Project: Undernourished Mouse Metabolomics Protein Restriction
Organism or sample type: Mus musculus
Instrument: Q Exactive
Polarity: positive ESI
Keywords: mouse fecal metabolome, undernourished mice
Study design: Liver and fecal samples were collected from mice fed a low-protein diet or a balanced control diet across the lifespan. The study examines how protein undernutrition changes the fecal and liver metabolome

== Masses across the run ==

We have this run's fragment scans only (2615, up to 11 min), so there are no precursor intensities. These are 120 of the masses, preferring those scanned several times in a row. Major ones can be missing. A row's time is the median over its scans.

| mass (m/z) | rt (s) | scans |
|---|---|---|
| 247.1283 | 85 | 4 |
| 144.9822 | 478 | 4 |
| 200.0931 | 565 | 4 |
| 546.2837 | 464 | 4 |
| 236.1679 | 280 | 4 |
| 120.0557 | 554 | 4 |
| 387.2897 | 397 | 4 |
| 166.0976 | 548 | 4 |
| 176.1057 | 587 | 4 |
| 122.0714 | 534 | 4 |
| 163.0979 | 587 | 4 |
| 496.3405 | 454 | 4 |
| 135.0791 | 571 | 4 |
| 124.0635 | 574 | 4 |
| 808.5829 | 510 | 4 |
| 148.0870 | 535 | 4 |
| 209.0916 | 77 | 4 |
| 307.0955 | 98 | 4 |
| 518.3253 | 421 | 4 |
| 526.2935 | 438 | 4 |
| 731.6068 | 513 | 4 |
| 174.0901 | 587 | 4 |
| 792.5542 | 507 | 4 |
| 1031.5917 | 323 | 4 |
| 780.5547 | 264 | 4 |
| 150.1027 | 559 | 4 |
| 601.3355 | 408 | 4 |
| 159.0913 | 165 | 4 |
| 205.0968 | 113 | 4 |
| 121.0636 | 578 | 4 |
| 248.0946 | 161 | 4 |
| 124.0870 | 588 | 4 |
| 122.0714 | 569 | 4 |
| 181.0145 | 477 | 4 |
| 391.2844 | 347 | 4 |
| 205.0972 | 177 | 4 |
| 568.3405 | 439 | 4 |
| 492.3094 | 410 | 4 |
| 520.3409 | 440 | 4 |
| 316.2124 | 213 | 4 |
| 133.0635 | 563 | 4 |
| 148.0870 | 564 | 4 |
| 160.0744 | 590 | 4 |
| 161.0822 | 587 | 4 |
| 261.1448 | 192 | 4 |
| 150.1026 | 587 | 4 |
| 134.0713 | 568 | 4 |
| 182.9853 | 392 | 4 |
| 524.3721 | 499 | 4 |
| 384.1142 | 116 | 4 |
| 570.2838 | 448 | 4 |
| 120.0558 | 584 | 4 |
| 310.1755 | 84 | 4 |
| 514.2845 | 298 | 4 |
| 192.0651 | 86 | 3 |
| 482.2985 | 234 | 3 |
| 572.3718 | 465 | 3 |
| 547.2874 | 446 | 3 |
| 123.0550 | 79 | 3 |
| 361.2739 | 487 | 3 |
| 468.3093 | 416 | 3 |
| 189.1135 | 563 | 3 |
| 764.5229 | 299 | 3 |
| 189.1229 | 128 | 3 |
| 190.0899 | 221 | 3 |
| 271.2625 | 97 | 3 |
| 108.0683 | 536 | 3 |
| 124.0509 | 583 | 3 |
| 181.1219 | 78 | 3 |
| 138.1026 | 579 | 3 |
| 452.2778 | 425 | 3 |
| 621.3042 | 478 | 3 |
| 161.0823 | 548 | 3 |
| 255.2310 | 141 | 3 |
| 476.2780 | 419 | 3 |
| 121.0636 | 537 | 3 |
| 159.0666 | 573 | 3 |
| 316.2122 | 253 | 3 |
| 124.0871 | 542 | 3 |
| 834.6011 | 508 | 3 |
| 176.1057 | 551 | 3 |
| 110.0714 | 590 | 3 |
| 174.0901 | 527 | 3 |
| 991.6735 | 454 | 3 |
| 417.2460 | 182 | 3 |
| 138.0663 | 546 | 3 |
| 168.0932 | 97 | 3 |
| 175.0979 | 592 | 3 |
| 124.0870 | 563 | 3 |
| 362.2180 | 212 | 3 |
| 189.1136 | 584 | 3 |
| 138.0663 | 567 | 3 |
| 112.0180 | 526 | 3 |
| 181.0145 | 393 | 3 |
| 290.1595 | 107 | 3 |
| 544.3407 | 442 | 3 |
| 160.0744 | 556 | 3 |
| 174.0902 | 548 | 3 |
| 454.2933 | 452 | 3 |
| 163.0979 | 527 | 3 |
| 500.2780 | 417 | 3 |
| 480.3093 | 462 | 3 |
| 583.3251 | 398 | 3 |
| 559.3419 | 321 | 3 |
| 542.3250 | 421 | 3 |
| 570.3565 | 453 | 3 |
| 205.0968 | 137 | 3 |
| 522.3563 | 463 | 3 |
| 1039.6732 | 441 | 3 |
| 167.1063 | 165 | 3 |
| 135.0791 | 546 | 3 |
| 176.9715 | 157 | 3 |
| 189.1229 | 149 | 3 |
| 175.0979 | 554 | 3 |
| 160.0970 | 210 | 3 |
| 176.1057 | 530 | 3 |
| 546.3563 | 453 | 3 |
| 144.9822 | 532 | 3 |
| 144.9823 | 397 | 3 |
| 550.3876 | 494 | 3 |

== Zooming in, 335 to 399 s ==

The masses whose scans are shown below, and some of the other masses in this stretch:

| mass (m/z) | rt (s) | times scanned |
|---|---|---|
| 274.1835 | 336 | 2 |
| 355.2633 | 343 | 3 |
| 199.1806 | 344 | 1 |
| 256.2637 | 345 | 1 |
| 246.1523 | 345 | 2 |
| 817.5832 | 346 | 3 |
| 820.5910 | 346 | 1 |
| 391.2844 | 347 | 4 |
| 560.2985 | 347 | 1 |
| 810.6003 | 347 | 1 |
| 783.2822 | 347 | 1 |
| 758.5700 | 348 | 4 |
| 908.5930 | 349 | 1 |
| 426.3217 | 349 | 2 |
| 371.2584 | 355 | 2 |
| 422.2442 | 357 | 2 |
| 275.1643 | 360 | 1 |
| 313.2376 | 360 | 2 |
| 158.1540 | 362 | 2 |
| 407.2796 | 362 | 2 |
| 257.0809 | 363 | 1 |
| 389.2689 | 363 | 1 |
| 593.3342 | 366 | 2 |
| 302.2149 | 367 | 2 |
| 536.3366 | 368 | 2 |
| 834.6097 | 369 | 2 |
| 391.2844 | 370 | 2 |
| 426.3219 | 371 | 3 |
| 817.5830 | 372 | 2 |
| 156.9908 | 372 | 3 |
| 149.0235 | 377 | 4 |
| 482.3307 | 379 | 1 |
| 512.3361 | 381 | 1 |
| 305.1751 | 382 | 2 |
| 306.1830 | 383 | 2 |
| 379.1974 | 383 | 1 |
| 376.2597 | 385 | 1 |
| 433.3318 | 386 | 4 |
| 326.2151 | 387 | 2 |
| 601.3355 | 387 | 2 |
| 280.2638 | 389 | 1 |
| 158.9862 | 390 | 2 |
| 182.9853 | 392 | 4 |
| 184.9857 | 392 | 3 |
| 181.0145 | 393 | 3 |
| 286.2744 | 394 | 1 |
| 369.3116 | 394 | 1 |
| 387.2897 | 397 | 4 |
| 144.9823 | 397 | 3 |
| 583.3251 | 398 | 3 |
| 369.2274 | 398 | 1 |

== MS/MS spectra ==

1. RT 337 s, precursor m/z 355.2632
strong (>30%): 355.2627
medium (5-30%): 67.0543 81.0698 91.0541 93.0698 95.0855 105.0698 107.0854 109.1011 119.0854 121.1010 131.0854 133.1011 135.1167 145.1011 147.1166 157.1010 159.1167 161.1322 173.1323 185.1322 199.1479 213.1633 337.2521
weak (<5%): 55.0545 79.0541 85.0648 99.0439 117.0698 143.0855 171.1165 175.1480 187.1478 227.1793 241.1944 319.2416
The ion is C24H35O2+. (p = 1.00). Class: Steroids and steroid derivatives. Possibly formed in the source.
Peaks:
355.2627: C24H35O2+ (precursor)
337.2521: C24H33O+ (loss of H2O)
319.2416: C24H31+ (loss of 2 H2O)
241.1944: C18H25+ (loss of C6H10O2)
227.1793: C17H23+ (loss of C7H12O2)
213.1633: C16H21+ (loss of C8H14O2)
199.1479: C15H19+ (loss of C9H16O2)
187.1478: C14H19+ (loss of C10H16O2)
185.1322: C14H17+ (loss of C10H18O2)
175.1480: C13H19+ (loss of C11H16O2)
173.1323: C13H17+ (loss of C11H18O2)
171.1165: C13H15+ (loss of C11H20O2)
161.1322: C12H17+ (loss of C12H18O2)
159.1167: C12H15+ (loss of C12H20O2)
157.1010: C12H13+ (loss of C12H22O2)
147.1166: C11H15+
145.1011: C11H13+
143.0855: C11H11+
135.1167: C10H15+
133.1011: C10H13+
131.0854: C10H11+
121.1010: C9H13+
119.0854: C9H11+
117.0698: C9H9+
109.1011: C8H13+
107.0854: C8H11+
105.0698: C8H9+
99.0439: C5H7O2+
95.0855: C7H11+
93.0698: C7H9+
91.0541: C7H7+
85.0648: C5H9O+
81.0698: C6H9+
79.0541: C6H7+
67.0543: C5H7+
55.0545: C4H7+

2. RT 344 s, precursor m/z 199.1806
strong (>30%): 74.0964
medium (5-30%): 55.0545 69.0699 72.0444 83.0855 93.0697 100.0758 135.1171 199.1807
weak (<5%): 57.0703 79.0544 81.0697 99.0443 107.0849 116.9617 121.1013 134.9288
Likely formula C11H22N2O ([M+H]+, ion C11H23N2O+). (p = 0.93). Class: Organic carbonic acids and derivatives.
Chance of each structure for C11H22N2O [M+H]+:
3-cyclohexyl-1,1-diethylurea, CCN(CC)C(=O)NC1CCCCC1: 20%
other: 80%
Peaks:
199.1807: C11H23N2O+ (precursor)
135.1171: C10H15+
121.1013: C9H13+
107.0849: C8H11+
100.0758: C5H10NO+ (loss of C6H13N)
93.0697: C7H9+
83.0855: C6H11+ (loss of C5H12N2O)
81.0697: C6H9+ (loss of C5H14N2O)
79.0544: C6H7+
74.0964: C4H12N+ (loss of C7H11NO)
72.0444: C3H6NO+ (loss of C8H17N)
69.0699: C5H9+ (loss of C6H14N2O)
57.0703: C4H9+ (loss of C7H14N2O)
55.0545: C4H7+ (loss of C7H16N2O)

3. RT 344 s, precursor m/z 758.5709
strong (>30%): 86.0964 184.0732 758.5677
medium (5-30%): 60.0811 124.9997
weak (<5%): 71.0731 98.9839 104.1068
Level 3: PC 34:2 | C42H80NO8P | [M+H]+.
Peaks:
758.5677: C42H81NO8P+ (precursor)
184.0732: C5H15NO4P+
124.9997: C2H6O4P+
86.0964: C5H12N+
60.0811: C3H10N+

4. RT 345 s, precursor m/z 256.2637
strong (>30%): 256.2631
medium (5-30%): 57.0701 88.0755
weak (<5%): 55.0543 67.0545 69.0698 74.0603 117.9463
[M+H]+ of C16H33NO. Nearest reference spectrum Palmitamide, CCCCCCCCCCCCCCCC(N)=O; the fit is partial, so an isomer is as likely. Shorthand FA 16:0 amide. Chain isomers are possible. Belongs to Lipids and lipid-like molecules / Fatty Acyls.
Peaks:
256.2631: C16H34NO+ (precursor)
88.0755: C4H10NO+ (loss of C12H24)
74.0603: C3H8NO+ (loss of C13H26)
69.0698: C5H9+ (loss of C11H25NO)
67.0545: C5H7+
57.0701: C4H9+ (loss of C12H25NO)
55.0543: C4H7+

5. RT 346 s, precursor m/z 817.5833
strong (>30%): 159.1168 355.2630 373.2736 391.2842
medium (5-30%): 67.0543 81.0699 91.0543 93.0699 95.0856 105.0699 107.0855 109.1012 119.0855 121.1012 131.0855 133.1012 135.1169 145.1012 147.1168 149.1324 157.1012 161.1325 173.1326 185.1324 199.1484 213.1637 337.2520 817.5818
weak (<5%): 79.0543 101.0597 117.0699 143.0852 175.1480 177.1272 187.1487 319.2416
The ion is C48H81O10+. (p = 1.00). Class: Steroids and steroid derivatives.
Peaks:
817.5818: C48H81O10+ (precursor)
391.2842: C24H39O4+
373.2736: C24H37O3+
355.2630: C24H35O2+
337.2520: C24H33O+
319.2416: C24H31+
213.1637: C16H21+
199.1484: C15H19+
185.1324: C14H17+
177.1272: C12H17O+
175.1480: C13H19+
173.1326: C13H17+
161.1325: C12H17+
159.1168: C12H15+
157.1012: C12H13+
149.1324: C11H17+
147.1168: C11H15+
145.1012: C11H13+
135.1169: C10H15+
133.1012: C10H13+
131.0855: C10H11+
121.1012: C9H13+
119.0855: C9H11+
117.0699: C9H9+
109.1012: C8H13+
107.0855: C8H11+
105.0699: C8H9+
101.0597: C5H9O2+
95.0856: C7H11+
93.0699: C7H9+
91.0543: C7H7+
81.0699: C6H9+
79.0543: C6H7+
67.0543: C5H7+

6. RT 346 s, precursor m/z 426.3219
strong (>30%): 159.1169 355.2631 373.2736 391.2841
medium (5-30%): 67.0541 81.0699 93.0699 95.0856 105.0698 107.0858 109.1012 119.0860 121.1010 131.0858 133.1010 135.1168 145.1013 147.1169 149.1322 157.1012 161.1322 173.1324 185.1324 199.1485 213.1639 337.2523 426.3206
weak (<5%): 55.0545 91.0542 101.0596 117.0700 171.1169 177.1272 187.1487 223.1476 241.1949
[M+NH4]+ of C24H40O5; a weak lead is Muricholic acid, CC(CCC(=O)O)C1CCC2C3C(O)C(O)C4CC(O)CCC4(C)C3CCC12C or something close to it. (p = 0.58). Class: Steroids and steroid derivatives.
Chance of each structure for C24H40O5 [M+NH4]+:
Muricholic acid, CC(CCC(=O)O)C1CCC2C3C(O)C(O)C4CC(O)CCC4(C)C3CCC12C: 19%
CC(CCC(=O)O)C1CCC2C3CCC4CCC(O)C(O)(O)C4(C)C3CCC12C: 7%
3a,4b,7a-trihydroxy-5b-cholanoic acid, CC(CCC(=O)O)C1CCC2C3C(O)CC4C(O)C(O)CCC4(C)C3CCC12C: 5%
3beta,5alpha,6beta-Trihydroxycholan-24-oic Acid, CC(CCC(=O)O)C1CCC2C3CC(O)C4(O)CC(O)CCC4(C)C3CCC12C: 5%
avicholic acid, CC(CCC(=O)O)C1C(O)CC2C3C(O)CC4CC(O)CCC4(C)C3CCC21C: 5%
other: 59%
Peaks:
426.3206: C24H44NO5+ (precursor)
391.2841: C24H39O4+ (loss of H2O + NH3)
373.2736: C24H37O3+ (loss of 2 H2O + NH3)
355.2631: C24H35O2+
337.2523: C24H33O+
213.1639: C16H21+
199.1485: C15H19+
185.1324: C14H17+
173.1324: C13H17+
161.1322: C12H17+
159.1169: C12H15+
157.1012: C12H13+
149.1322: C11H17+
147.1169: C11H15+
145.1013: C11H13+
135.1168: C10H15+
133.1010: C10H13+
131.0858: C10H11+
121.1010: C9H13+
119.0860: C9H11+
109.1012: C8H13+
107.0858: C8H11+
105.0698: C8H9+
95.0856: C7H11+
93.0699: C7H9+
91.0542: C7H7+
81.0699: C6H9+
67.0541: C5H7+
55.0545: C4H7+

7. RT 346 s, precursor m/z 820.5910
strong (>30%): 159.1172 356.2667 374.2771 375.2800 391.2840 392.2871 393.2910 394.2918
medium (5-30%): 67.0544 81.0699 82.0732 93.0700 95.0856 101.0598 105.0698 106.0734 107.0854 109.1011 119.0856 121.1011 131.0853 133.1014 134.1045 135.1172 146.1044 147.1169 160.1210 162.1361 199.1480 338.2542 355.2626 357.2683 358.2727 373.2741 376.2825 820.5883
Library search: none. No formula scored well. By mass alone: 159.1172 C12H15+, 147.1169 C11H15+, 135.1172 C10H15+, 133.1014 C10H13+, 131.0853 C10H11+, 121.1011 C9H13+, 119.0856 C9H11+, 109.1011 C8H13+, 107.0854 C8H11+, 105.0698 C8H9+, 101.0598 C5H9O2+, 95.0856 C7H11+, 93.0700 C7H9+, 81.0699 C6H9+, 67.0544 C5H7+.

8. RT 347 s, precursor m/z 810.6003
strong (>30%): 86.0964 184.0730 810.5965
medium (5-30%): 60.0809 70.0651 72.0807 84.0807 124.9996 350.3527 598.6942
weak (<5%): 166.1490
phosphatidylcholine; PC 38:4; C46H84NO8P; [M+H]+. Sum composition; the individual chains are not resolved.
Peaks:
810.5965: C46H85NO8P+ (precursor)
184.0730: C5H15NO4P+
124.9996: C2H6O4P+
86.0964: C5H12N+
84.0807: C5H10N+
72.0807: C4H10N+
70.0651: C4H8N+
60.0809: C3H10N+

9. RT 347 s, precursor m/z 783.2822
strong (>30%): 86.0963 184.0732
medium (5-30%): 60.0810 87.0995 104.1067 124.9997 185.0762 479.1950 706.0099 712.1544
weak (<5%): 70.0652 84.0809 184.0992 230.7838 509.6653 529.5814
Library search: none. No formula scored well. By mass alone: 104.1067 C5H14NO+, 86.0963 C5H12N+, 60.0810 C3H10N+.

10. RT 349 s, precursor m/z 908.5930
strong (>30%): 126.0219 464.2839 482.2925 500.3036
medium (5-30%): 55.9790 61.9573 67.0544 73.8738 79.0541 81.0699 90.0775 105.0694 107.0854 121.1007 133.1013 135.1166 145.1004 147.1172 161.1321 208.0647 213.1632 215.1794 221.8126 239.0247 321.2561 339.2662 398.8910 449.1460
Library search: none. No formula scored well. By mass alone: 161.1321 C12H17+, 147.1172 C11H15+, 135.1166 C10H15+, 133.1013 C10H13+, 121.1007 C9H13+, 107.0854 C8H11+, 105.0694 C8H9+, 81.0699 C6H9+, 79.0541 C6H7+, 67.0544 C5H7+.

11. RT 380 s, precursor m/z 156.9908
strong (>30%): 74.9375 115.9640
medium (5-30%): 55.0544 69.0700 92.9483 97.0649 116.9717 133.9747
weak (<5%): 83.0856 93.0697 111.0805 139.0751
Reads as inorganic or metal-containing ion. (p = 0.80)

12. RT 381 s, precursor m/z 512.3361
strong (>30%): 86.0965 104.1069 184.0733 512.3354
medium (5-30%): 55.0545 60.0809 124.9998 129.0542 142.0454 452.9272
A weak lead: LPC 16:0;O, C24H50NO8P, [M+H]+. (p = 0.97).
Peaks:
512.3354: C24H51NO8P+ (precursor)
184.0733: C5H15NO4P+
129.0542: C6H9O3+
124.9998: C2H6O4P+
104.1069: C5H14NO+
86.0965: C5H12N+
60.0809: C3H10N+
55.0545: C4H7+

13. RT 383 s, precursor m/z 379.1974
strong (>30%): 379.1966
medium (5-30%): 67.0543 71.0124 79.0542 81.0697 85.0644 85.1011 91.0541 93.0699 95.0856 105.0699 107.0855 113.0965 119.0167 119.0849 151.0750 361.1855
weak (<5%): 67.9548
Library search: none. Ranked ion formulas (unconfirmed): C17H31O9+ 0.60; C18H27N4O5+ 0.25. The first would be C17H30O9 as [M+H]+. If C17H31O9+: fragments: 361.1855 C17H29O8+, 151.0750 C9H11O2+, 119.0849 C9H11+, 113.0965 C7H13O+, 107.0855 C8H11+, 105.0699 C8H9+, 95.0856 C7H11+, 93.0699 C7H9+, 91.0541 C7H7+, 85.1011 C6H13+, 85.0644 C5H9O+, 81.0697 C6H9+, 79.0542 C6H7+, 71.0124 C3H3O2+, 67.0543 C5H7+. Mass differences fit H2O to 361.1855.

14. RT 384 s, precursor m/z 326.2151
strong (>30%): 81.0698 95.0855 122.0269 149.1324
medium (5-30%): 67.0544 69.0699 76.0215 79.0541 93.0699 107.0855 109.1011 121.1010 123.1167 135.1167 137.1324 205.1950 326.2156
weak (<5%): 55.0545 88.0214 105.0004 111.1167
[M+H]+ of C18H31NO2S, probably S-farnesylcysteine, CC(C)=CCCC(C)=CCCC(C)=CCSCC(N)C(=O)O. (p = 0.70). Class: Prenol lipids.
Chance of each structure for C18H31NO2S [M+H]+:
S-farnesylcysteine, CC(C)=CCCC(C)=CCCC(C)=CCSCC(N)C(=O)O: 70%
CC(C)=CCCC(C)=CCCC(C)=CCNC(CS)C(=O)O: 8%
other: 22%
Peaks:
326.2156: C18H32NO2S+ (precursor)
205.1950: C15H25+ (piece *CC=C(C)CCC=C(C)CCC=C(C)C)
149.1324: C11H17+ (loss of C7H15NO2S)
137.1324: C10H17+ (piece *CC=C(C)CCC=C(C)C)
135.1167: C10H15+ (loss of C8H17NO2S)
123.1167: C9H15+ (piece *C=C(C)CCC=C(C)C)
122.0269: C3H8NO2S+
121.1010: C9H13+
111.1167: C8H15+
109.1011: C8H13+
107.0855: C8H11+
95.0855: C7H11+
93.0699: C7H9+
88.0214: C3H6NS+
81.0698: C6H9+
79.0541: C6H7+
76.0215: C2H6NS+
69.0699: C5H9+ (piece *CC=C(C)C)
67.0544: C5H7+

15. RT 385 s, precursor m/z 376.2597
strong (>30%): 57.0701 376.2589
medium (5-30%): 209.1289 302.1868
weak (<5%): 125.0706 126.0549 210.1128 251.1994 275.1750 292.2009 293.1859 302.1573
[M+H]+ of C21H33N3O3, probably CC(C)(C)C(=O)Nc1cc(NC(=O)C(C)(C)C)cc(NC(=O)C(C)(C)C)c1. (p = 0.74).
Chance of each structure for C21H33N3O3 [M+H]+:
CC(C)(C)C(=O)Nc1cc(NC(=O)C(C)(C)C)cc(NC(=O)C(C)(C)C)c1: 74%
other: 26%
Peaks:
376.2589: C21H34N3O3+ (precursor)
302.1868: C17H24N3O2+ (loss of C4H10O)
293.1859: C16H25N2O3+ (loss of C5H9N)
292.2009: C16H26N3O2+ (piece *Nc1cc(NC(=O)C(C)(C)C)cc(NC(=O)C(C)(C)C)c1)
275.1750: C16H23N2O2+ (piece *c1cc(NC(=O)C(C)(C)C)cc(NC(=O)C(C)(C)C)c1)
210.1128: C11H16NO3+ (loss of C10H18N2)
209.1289: C11H17N2O2+ (loss of C10H17NO)
126.0549: C6H8NO2+
125.0706: C6H9N2O+
57.0701: C4H9+ (piece *C(C)(C)C)

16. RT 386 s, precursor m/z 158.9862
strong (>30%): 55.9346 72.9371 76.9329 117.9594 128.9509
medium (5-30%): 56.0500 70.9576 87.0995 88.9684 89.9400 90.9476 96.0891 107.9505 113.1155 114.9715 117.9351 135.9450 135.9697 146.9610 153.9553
Reads as inorganic or metal-containing ion. (p = 0.80)

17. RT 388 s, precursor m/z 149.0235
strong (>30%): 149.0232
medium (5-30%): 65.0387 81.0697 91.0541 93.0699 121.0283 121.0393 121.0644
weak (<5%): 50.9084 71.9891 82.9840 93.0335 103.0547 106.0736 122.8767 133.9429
The ion is C8H5O3+. Possibly formed in the source.

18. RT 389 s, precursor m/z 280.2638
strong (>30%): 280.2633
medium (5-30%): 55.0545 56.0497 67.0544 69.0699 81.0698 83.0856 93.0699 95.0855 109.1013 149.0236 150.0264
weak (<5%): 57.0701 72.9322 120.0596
The ion is C18H34NO+. (p = 1.00).
Peaks:
280.2633: C18H34NO+ (precursor)
109.1013: C8H13+ (loss of C10H21NO)
95.0855: C7H11+ (loss of C11H23NO)
93.0699: C7H9+ (loss of C11H25NO)
83.0856: C6H11+ (loss of C12H23NO)
81.0698: C6H9+ (loss of C12H25NO)
69.0699: C5H9+
67.0544: C5H7+
57.0701: C4H9+
56.0497: C3H6N+
55.0545: C4H7+

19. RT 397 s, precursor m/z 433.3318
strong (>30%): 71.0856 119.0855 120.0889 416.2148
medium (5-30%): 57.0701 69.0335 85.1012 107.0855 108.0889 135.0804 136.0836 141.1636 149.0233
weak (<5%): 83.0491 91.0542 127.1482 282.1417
Tentative composition C27H45O4+. (p = 0.52).
Peaks:
149.0233: C8H5O3+
141.1636: C10H21+
135.0804: C9H11O+
127.1482: C9H19+
119.0855: C9H11+
107.0855: C8H11+
85.1012: C6H13+
71.0856: C5H11+
69.0335: C4H5O+
57.0701: C4H9+

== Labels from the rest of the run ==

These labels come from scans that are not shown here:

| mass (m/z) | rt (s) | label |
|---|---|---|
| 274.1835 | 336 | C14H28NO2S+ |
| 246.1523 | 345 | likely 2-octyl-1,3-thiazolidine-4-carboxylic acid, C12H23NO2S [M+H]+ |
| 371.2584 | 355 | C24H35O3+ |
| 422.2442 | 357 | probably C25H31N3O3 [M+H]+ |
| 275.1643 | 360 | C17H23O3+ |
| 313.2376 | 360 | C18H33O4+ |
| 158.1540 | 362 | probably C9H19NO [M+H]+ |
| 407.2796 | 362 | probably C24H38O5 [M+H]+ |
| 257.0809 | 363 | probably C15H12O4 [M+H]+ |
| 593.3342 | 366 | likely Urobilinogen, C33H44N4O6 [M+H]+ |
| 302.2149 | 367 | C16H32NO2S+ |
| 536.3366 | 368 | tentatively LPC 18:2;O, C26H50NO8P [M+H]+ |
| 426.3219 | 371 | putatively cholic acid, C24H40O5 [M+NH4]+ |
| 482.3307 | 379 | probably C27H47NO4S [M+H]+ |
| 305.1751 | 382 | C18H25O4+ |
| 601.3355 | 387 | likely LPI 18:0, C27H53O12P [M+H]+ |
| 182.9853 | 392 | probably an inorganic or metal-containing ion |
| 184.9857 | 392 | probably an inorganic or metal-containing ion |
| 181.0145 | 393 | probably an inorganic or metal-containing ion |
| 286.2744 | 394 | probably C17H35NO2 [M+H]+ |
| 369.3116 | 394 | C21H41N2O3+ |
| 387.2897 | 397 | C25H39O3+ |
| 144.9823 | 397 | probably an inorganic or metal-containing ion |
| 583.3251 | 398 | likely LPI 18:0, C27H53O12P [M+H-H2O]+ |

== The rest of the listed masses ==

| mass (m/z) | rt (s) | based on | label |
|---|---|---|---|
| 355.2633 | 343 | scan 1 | C24H35O2+ |
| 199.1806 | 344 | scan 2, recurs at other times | probably C11H22N2O [M+H]+ (perhaps background, or a peak's tail) |
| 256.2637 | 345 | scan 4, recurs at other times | tentatively Palmitamide or an isomer, C16H33NO [M+H]+, usually a lab contaminant (perhaps background, or a peak's tail) |
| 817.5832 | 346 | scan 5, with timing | probably [2M+H]+ of the molecule that gives 426.3217 (tentatively Muricholic acid or an isomer) |
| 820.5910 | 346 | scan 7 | unassigned |
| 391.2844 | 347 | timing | probably [M+H-H2O]+ of the molecule that gives 426.3217 (tentatively Muricholic acid or an isomer) |
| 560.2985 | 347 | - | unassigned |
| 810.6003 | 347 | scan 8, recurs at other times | PC 38:4, C46H84NO8P [M+H]+ (perhaps background, or a peak's tail) |
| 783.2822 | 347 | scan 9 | unassigned |
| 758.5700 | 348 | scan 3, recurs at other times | PC 34:2, C42H80NO8P [M+H]+ (perhaps background, or a peak's tail) |
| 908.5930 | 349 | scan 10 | unassigned |
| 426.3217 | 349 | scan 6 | tentatively Muricholic acid or an isomer, C24H40O5 [M+NH4]+ |
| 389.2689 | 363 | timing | probably [M+H-H2O]+ of the molecule that gives 407.2796 (C24H38O5) |
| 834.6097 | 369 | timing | probably [2M+NH4]+ of the molecule that gives 426.3219 (putatively cholic acid) |
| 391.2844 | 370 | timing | probably [M+H-H2O]+ of the molecule that gives 426.3219 (putatively cholic acid) |
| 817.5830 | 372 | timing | probably [2M+H]+ of the molecule that gives 426.3219 (putatively cholic acid) |
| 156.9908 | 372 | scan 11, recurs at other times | probably an inorganic or metal-containing ion (perhaps background, or a peak's tail) |
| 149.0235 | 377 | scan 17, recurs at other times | probably C8H5O3+ (perhaps background, or a peak's tail) |
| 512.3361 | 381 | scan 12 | tentatively LPC 16:0;O, C24H50NO8P [M+H]+ |
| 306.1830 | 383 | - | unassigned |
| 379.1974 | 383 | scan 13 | unassigned |
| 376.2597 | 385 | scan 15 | likely CC(C)(C)C(=O)Nc1cc(NC(=O)C(C)(C)C)cc(NC(=O)C(C)(C)C)c1, C21H33N3O3 [M+H]+, usually a lab contaminant |
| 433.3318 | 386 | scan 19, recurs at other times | tentatively C27H45O4+ (perhaps background, or a peak's tail) |
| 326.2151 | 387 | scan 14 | likely S-farnesylcysteine, C18H31NO2S [M+H]+ |
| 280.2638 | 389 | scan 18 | C18H34NO+ |
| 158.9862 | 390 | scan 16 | probably an inorganic or metal-containing ion |
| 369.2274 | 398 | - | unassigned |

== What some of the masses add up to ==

- At 349 s, 3 masses probably come from one molecule, tentatively Muricholic acid or an isomer (C24H40O5): 426.3217 [M+NH4]+, 391.2844 [M+H-H2O]+ and 817.5832 [2M+H]+.
- At 362 s, 2 masses probably come from one molecule, C24H38O5: 407.2796 [M+H]+ and 389.2689 [M+H-H2O]+.
- At 371 s, 4 masses probably come from one molecule, putatively cholic acid (C24H40O5): 426.3219 [M+NH4]+, 391.2844 [M+H-H2O]+, 817.5830 [2M+H]+ and 834.6097 [2M+NH4]+.